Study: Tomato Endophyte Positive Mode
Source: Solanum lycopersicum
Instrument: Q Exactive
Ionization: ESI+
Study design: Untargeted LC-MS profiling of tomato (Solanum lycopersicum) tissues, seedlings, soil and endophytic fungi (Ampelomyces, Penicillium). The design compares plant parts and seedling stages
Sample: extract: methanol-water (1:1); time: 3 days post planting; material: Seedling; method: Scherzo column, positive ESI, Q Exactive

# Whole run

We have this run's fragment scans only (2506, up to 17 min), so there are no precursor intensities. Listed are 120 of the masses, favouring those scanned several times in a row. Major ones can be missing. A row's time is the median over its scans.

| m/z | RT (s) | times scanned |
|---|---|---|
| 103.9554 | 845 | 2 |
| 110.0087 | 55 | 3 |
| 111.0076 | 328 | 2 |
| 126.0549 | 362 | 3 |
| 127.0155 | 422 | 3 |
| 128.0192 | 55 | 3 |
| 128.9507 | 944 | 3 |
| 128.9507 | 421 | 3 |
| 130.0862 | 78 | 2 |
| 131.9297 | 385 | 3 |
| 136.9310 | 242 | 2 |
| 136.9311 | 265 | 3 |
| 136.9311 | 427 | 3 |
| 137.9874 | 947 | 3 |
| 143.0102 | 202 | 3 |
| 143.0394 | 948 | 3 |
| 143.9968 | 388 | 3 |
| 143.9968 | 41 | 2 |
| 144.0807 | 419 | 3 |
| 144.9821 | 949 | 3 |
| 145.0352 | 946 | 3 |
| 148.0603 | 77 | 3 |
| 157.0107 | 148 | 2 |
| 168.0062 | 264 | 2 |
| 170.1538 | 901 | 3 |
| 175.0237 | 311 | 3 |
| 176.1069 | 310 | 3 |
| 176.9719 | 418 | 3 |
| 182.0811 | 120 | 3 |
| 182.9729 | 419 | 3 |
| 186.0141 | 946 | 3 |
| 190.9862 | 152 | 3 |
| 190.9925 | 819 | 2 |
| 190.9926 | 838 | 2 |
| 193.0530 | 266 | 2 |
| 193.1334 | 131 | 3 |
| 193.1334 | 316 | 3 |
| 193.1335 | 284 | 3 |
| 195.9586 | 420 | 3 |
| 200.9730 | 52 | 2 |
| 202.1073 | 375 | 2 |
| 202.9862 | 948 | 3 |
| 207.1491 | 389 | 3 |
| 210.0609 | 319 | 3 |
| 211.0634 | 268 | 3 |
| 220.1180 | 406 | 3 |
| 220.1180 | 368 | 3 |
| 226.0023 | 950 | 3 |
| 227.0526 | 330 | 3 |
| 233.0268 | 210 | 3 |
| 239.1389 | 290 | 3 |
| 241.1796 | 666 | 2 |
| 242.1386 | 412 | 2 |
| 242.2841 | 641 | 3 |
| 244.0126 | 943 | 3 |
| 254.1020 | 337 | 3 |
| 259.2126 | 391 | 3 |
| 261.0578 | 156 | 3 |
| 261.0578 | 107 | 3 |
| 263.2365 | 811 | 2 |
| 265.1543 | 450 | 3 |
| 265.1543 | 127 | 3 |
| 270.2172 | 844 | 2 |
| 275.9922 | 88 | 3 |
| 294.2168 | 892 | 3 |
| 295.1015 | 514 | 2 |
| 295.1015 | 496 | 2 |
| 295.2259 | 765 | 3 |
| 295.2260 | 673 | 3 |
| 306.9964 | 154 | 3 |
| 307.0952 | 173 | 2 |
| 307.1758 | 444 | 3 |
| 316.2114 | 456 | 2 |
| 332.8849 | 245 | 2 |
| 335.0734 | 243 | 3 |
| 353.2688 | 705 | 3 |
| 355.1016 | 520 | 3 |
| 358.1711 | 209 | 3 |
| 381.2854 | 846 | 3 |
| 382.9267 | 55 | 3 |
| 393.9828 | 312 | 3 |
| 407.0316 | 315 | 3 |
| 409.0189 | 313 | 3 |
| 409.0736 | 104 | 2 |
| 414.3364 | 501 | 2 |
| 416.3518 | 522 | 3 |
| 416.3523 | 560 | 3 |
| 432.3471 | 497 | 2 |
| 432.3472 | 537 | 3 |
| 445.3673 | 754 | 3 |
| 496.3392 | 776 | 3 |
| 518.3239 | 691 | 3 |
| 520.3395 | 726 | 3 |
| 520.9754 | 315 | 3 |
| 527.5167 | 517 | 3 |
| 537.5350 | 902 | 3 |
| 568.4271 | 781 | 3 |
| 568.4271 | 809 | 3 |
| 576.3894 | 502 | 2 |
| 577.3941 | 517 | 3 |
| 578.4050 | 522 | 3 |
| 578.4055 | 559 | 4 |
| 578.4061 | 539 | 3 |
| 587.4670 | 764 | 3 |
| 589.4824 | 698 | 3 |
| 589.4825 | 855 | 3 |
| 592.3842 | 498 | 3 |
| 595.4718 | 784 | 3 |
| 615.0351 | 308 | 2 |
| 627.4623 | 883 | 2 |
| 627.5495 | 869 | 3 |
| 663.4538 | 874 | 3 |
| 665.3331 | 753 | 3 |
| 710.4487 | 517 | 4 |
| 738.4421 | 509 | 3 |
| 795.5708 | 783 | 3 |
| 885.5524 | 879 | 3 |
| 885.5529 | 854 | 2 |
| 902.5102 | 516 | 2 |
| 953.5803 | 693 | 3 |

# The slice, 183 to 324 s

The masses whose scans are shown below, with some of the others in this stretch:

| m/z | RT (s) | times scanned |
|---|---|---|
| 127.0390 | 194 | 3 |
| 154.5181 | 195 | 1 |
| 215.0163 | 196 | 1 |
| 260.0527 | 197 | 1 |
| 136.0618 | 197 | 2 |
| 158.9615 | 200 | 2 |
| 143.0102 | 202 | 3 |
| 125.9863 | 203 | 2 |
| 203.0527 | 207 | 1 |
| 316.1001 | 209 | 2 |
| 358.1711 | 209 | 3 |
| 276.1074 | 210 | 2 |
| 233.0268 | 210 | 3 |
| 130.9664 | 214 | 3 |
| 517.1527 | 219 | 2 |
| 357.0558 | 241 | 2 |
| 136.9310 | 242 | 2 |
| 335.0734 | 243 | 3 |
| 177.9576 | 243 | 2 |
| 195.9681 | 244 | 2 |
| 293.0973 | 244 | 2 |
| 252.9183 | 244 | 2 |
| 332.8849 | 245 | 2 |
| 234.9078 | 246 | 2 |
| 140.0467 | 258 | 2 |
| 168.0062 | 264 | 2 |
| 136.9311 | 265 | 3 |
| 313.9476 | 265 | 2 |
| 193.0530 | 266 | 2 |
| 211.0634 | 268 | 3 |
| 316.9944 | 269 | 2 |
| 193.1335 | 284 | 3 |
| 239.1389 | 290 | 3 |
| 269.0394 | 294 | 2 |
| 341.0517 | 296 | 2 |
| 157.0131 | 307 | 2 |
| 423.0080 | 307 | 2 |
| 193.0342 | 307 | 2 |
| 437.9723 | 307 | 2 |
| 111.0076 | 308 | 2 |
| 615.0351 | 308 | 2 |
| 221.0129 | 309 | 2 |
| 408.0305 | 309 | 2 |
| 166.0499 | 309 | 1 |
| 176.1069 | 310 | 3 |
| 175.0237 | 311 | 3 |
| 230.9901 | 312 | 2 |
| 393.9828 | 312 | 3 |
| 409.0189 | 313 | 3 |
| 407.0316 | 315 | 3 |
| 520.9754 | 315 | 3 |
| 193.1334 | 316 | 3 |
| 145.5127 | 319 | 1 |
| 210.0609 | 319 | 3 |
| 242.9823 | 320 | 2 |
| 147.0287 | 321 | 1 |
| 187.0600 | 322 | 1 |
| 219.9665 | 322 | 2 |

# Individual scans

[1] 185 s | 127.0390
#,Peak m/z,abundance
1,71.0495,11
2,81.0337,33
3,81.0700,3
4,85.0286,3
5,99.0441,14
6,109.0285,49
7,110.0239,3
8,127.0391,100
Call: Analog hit: a known compound | Cc1cc(O)c(C)o1 | [M+H]+ | delta +13.9793 | +O -H2. Ion C6H7O3+, neutral C6H6O3. Most simply CH2 oxidized to a carbonyl, position undetermined. The link is tentative.
Assigned peaks:
  71.0495 C4H7O+ (loss of C2O2)
  81.0337 C5H5O+ (loss of CH2O2)
  85.0286 C4H5O2+ (loss of C2H2O)
  99.0441 C5H7O2+ (loss of CO)
  109.0285 C6H5O2+ (loss of H2O)
  127.0391 C6H7O3+ (precursor)

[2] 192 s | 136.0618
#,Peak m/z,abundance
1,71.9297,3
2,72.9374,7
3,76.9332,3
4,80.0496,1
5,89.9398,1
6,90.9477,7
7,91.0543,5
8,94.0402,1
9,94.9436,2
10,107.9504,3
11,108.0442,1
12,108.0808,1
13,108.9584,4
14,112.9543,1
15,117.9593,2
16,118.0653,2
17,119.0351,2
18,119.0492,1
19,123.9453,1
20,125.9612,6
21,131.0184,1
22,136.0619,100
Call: Ion formula probably C5H6N5+.

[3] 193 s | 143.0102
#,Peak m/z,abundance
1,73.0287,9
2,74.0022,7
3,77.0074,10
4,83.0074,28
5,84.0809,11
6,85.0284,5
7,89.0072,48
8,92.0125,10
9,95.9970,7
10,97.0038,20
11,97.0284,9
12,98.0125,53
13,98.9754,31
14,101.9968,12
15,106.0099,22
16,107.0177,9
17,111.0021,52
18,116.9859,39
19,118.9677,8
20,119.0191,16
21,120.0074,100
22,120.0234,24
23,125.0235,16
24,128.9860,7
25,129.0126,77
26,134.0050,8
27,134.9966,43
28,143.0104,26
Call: Mass differences fit CH2O2 to 97.0038.

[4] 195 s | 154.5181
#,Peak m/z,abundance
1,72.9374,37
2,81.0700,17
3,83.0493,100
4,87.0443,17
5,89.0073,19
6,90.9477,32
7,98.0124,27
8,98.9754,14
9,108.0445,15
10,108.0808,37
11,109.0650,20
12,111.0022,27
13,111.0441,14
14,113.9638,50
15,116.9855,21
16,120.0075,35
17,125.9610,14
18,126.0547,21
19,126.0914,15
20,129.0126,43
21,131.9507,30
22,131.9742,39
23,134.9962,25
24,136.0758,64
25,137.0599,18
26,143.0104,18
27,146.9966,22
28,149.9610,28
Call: No confident match or formula.

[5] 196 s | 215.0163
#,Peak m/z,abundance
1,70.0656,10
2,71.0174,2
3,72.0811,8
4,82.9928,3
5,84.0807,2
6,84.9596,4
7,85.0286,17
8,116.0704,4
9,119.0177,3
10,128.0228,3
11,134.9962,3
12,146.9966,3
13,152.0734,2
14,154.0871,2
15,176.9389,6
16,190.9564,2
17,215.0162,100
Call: By mass alone: 85.0286 C4H5O2+.

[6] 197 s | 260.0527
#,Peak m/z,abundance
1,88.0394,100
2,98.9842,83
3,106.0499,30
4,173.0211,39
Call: [M+H]+ of C6H14NO8P, probably glycero-3-phosphoserine, NC(COP(=O)(O)OCC(O)CO)C(=O)O. Likely class: Glycerophospholipids.
Chance of each structure for C6H14NO8P [M+H]+:
  glycero-3-phosphoserine, NC(COP(=O)(O)OCC(O)CO)C(=O)O: 75%
  NC(COP(=O)(O)OC(CO)CO)C(=O)O: 5%
  none of these: 20%
Assigned peaks:
  88.0394 C3H6NO2+ (loss of C3H9O6P)
  98.9842 H4O4P+ (loss of C6H11NO4)
  106.0499 C3H8NO3+ (loss of C3H7O5P)
  173.0211 C3H10O6P+ (loss of C3H5NO2)

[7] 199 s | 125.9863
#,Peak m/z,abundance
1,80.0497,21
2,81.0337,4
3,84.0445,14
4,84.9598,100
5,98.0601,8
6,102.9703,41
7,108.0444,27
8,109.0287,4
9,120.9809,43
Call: Reads as calcium adduct ion (CaC3H4NO2+).

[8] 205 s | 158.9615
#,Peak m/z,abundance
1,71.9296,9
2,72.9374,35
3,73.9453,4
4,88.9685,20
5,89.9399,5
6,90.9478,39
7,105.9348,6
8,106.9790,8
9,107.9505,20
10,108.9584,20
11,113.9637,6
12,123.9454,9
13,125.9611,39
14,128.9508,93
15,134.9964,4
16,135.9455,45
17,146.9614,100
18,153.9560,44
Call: Reads as salt cluster ion.

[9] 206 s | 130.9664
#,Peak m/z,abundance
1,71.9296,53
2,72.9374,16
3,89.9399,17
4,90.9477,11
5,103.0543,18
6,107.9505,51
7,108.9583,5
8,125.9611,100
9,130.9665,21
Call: Reads as inorganic or metal-containing ion.

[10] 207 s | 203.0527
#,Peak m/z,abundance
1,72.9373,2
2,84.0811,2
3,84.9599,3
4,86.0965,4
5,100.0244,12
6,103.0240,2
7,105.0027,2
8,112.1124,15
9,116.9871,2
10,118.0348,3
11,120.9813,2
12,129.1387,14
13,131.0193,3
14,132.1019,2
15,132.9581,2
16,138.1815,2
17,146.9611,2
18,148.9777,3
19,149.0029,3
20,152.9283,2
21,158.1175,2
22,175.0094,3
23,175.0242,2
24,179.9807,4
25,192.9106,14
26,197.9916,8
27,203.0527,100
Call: Unknown.

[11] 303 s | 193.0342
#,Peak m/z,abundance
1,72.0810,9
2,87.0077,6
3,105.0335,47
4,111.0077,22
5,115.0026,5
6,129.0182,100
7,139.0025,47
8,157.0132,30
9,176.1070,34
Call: [M+H]+ of C6H8O7, probably Citric acid, O=C(O)CC(O)(CC(=O)O)C(=O)O.
Chance of each structure for C6H8O7 [M+H]+:
  Citric acid, O=C(O)CC(O)(CC(=O)O)C(=O)O: 87%
  none of these: 13%
Assigned peaks:
  87.0077 C3H3O3+ (loss of C3H6O4)
  111.0077 C5H3O3+
  115.0026 C4H3O4+ (loss of C2H6O3)
  129.0182 C5H5O4+ (loss of CH2O2 + H2O)
  157.0132 C6H5O5+ (loss of 2 H2O)

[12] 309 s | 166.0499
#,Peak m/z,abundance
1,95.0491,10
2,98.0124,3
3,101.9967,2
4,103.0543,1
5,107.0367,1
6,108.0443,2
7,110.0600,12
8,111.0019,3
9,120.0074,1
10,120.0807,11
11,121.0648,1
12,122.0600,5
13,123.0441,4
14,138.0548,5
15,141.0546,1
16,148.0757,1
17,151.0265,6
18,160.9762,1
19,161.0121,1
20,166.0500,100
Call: Likely formula C8H7NO3 ([M+H]+, ion C8H8NO3+).
Chance of each structure for C8H7NO3 [M+H]+:
  Coixol, COc1ccc2nc(O)oc2c1: 45%
  5-methoxy-3H-1,3-benzoxazol-2-one, COc1ccc2oc(=O)[nH]c2c1: 11%
  none of these: 44%
Assigned peaks:
  95.0491 C6H7O+ (loss of C2HNO2)
  108.0443 C6H6NO+ (loss of C2H2O2)
  110.0600 C6H8NO+ (loss of C2O2)
  122.0600 C7H8NO+ (loss of CO2)
  123.0441 C7H7O2+ (loss of HNCO)
  138.0548 C7H8NO2+ (loss of CO)
  151.0265 C7H5NO3+•
  166.0500 C8H8NO3+ (precursor)

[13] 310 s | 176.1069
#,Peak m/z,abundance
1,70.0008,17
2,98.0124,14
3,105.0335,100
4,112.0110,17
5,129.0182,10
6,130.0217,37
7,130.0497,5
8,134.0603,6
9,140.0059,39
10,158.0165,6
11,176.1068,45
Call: Ion formula probably C11H14NO+.

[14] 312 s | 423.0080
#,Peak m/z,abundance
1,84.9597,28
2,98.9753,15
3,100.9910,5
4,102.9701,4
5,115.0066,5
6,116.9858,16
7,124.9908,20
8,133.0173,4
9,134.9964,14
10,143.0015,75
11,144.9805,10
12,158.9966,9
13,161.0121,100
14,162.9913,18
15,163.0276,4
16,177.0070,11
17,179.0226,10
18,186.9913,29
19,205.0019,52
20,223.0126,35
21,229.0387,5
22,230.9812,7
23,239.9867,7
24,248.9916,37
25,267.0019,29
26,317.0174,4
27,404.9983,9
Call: Reads as metal adduct ion.

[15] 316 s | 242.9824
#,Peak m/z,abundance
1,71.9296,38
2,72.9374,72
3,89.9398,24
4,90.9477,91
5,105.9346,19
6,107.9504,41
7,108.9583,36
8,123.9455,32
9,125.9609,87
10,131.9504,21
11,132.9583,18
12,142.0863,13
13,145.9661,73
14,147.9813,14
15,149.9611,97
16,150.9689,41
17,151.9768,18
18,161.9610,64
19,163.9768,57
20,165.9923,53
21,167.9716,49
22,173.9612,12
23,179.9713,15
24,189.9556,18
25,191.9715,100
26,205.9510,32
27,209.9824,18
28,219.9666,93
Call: Reads as inorganic or metal-containing ion.

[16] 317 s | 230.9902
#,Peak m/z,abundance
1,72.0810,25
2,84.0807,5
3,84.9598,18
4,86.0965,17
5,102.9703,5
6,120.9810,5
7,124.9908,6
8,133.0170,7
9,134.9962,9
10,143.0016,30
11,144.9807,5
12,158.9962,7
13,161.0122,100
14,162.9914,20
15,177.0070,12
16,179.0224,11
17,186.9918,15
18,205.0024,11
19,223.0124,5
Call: This mass peaks at the same time as that of scan 11, and the two masses fit one molecule, C6H8O7, as [M+H]+ there and [M+K]+ here. From this scan alone: No confident match or formula.

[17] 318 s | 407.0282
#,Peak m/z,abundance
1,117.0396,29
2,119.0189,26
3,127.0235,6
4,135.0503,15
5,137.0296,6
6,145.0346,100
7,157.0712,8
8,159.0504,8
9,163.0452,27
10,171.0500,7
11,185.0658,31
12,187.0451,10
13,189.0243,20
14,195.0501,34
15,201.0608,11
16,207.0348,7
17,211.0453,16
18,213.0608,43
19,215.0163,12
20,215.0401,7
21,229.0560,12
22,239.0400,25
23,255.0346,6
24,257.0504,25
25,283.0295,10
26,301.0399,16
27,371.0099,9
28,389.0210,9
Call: Unassigned.

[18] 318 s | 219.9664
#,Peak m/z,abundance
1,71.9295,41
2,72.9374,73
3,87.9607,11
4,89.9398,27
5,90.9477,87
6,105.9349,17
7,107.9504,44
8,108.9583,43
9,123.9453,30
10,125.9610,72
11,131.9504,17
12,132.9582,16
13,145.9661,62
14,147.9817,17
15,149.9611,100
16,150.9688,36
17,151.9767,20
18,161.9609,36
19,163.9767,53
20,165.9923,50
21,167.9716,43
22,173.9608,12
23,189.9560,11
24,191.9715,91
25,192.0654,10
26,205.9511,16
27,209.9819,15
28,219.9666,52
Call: Reads as inorganic or metal-containing ion.

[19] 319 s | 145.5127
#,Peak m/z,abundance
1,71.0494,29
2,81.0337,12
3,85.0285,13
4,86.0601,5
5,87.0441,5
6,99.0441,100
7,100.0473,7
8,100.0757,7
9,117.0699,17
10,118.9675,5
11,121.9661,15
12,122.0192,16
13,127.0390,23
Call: Unassigned.

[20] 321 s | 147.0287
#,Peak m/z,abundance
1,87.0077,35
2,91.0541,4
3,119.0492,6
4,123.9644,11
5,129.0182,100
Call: Ion formula C5H7O5+; adduct and structure open. Possibly formed in the source.
Assigned peaks:
  87.0077 C3H3O3+ (loss of C2H4O2)
  129.0182 C5H5O4+ (loss of H2O)

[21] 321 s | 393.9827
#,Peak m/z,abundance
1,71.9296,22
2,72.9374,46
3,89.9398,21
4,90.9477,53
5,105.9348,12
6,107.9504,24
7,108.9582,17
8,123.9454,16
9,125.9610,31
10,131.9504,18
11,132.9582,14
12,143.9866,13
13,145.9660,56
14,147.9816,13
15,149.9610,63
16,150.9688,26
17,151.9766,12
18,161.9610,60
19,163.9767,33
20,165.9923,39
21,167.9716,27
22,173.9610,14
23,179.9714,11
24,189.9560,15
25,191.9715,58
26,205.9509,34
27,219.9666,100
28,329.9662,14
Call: Reads as inorganic or metal-containing ion.

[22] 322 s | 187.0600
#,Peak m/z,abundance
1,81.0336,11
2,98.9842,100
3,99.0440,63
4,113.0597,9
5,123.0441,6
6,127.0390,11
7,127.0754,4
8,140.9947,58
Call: Likely formula C8H10O5 ([M+H]+, ion C8H11O5+). Much of the strong signal is not assigned to this ion.

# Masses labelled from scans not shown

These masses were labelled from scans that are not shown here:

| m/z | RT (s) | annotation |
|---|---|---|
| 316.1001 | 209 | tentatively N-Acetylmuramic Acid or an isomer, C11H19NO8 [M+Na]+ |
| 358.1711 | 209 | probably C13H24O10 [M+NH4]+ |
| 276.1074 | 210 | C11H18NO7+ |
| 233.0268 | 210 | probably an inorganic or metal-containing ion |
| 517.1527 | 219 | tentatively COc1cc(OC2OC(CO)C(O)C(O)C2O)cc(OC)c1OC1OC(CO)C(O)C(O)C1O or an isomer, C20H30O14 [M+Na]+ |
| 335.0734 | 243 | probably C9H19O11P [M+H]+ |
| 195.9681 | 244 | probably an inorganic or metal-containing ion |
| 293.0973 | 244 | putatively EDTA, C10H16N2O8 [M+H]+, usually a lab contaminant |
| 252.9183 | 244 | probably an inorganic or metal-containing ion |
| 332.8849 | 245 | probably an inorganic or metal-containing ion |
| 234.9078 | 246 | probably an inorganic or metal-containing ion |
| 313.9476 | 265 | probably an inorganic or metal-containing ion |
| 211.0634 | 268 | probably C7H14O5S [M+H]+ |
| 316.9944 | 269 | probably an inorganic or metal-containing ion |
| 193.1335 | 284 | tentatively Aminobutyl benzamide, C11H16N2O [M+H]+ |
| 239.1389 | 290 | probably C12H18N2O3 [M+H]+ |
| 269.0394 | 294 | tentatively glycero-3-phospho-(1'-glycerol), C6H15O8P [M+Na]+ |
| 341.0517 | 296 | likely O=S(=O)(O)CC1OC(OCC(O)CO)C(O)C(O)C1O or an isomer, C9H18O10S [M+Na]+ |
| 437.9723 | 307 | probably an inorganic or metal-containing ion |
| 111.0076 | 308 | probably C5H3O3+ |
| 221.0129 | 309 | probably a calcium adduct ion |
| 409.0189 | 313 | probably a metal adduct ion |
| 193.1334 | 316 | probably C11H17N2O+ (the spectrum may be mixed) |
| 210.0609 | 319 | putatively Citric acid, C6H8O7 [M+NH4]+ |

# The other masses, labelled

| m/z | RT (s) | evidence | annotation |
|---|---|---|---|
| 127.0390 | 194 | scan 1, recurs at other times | probably C6H6O3 [M+H]+ (perhaps background, or a peak's tail) |
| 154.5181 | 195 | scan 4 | unknown |
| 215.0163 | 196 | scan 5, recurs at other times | unknown (perhaps background, or a peak's tail) |
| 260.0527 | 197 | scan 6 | likely glycero-3-phosphoserine, C6H14NO8P [M+H]+ |
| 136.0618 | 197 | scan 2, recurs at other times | tentatively C5H6N5+ (perhaps background, or a peak's tail) |
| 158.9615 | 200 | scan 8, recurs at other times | probably a salt cluster ion (perhaps background, or a peak's tail) |
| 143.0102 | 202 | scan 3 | unknown |
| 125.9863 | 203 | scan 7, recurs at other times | probably a calcium adduct ion (perhaps background, or a peak's tail) |
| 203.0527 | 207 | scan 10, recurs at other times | unknown (perhaps background, or a peak's tail) |
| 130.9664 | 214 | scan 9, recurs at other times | probably an inorganic or metal-containing ion (perhaps background, or a peak's tail) |
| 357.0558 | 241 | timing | probably [M+Na]+ of the molecule that gives 335.0734 (C9H19O11P) |
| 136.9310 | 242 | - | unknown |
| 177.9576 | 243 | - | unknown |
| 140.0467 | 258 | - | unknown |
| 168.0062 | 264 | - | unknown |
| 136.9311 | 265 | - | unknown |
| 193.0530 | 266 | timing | probably [M+H-H2O]+ of the molecule that gives 211.0634 (C7H14O5S) |
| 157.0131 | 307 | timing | probably [M+H-2H2O]+ of the molecule that gives 193.0342 (likely Citric acid) |
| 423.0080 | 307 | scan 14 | probably a metal adduct ion |
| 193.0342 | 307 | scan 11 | likely Citric acid, C6H8O7 [M+H]+ |
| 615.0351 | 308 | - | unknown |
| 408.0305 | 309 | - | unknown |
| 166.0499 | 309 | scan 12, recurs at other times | probably C8H7NO3 [M+H]+ (perhaps background, or a peak's tail) |
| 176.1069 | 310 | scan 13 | tentatively C11H14NO+ |
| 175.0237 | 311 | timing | probably [M+H-H2O]+ of the molecule that gives 193.0342 (likely Citric acid) |
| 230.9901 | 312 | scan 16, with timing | probably [M+K]+ of the molecule that gives 193.0342 (likely Citric acid) |
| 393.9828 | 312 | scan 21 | probably an inorganic or metal-containing ion |
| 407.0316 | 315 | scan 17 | unknown |
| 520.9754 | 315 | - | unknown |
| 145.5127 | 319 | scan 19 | unknown |
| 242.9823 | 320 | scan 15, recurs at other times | probably an inorganic or metal-containing ion (perhaps background, or a peak's tail) |
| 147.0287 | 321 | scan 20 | C5H7O5+ |
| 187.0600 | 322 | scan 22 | probably C8H10O5 [M+H]+ (the spectrum may be mixed) |
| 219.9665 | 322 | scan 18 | probably an inorganic or metal-containing ion |

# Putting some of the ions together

- At 243 s, 2 masses probably come from one molecule, C9H19O11P: 335.0734 [M+H]+ and 357.0558 [M+Na]+.
- At 268 s, 2 masses probably come from one molecule, C7H14O5S: 211.0634 [M+H]+ and 193.0530 [M+H-H2O]+.
- At 307 s, 4 masses probably come from one molecule, likely Citric acid (C6H8O7): 193.0342 [M+H]+, 230.9901 [M+K]+, 175.0237 [M+H-H2O]+ and 157.0131 [M+H-2H2O]+.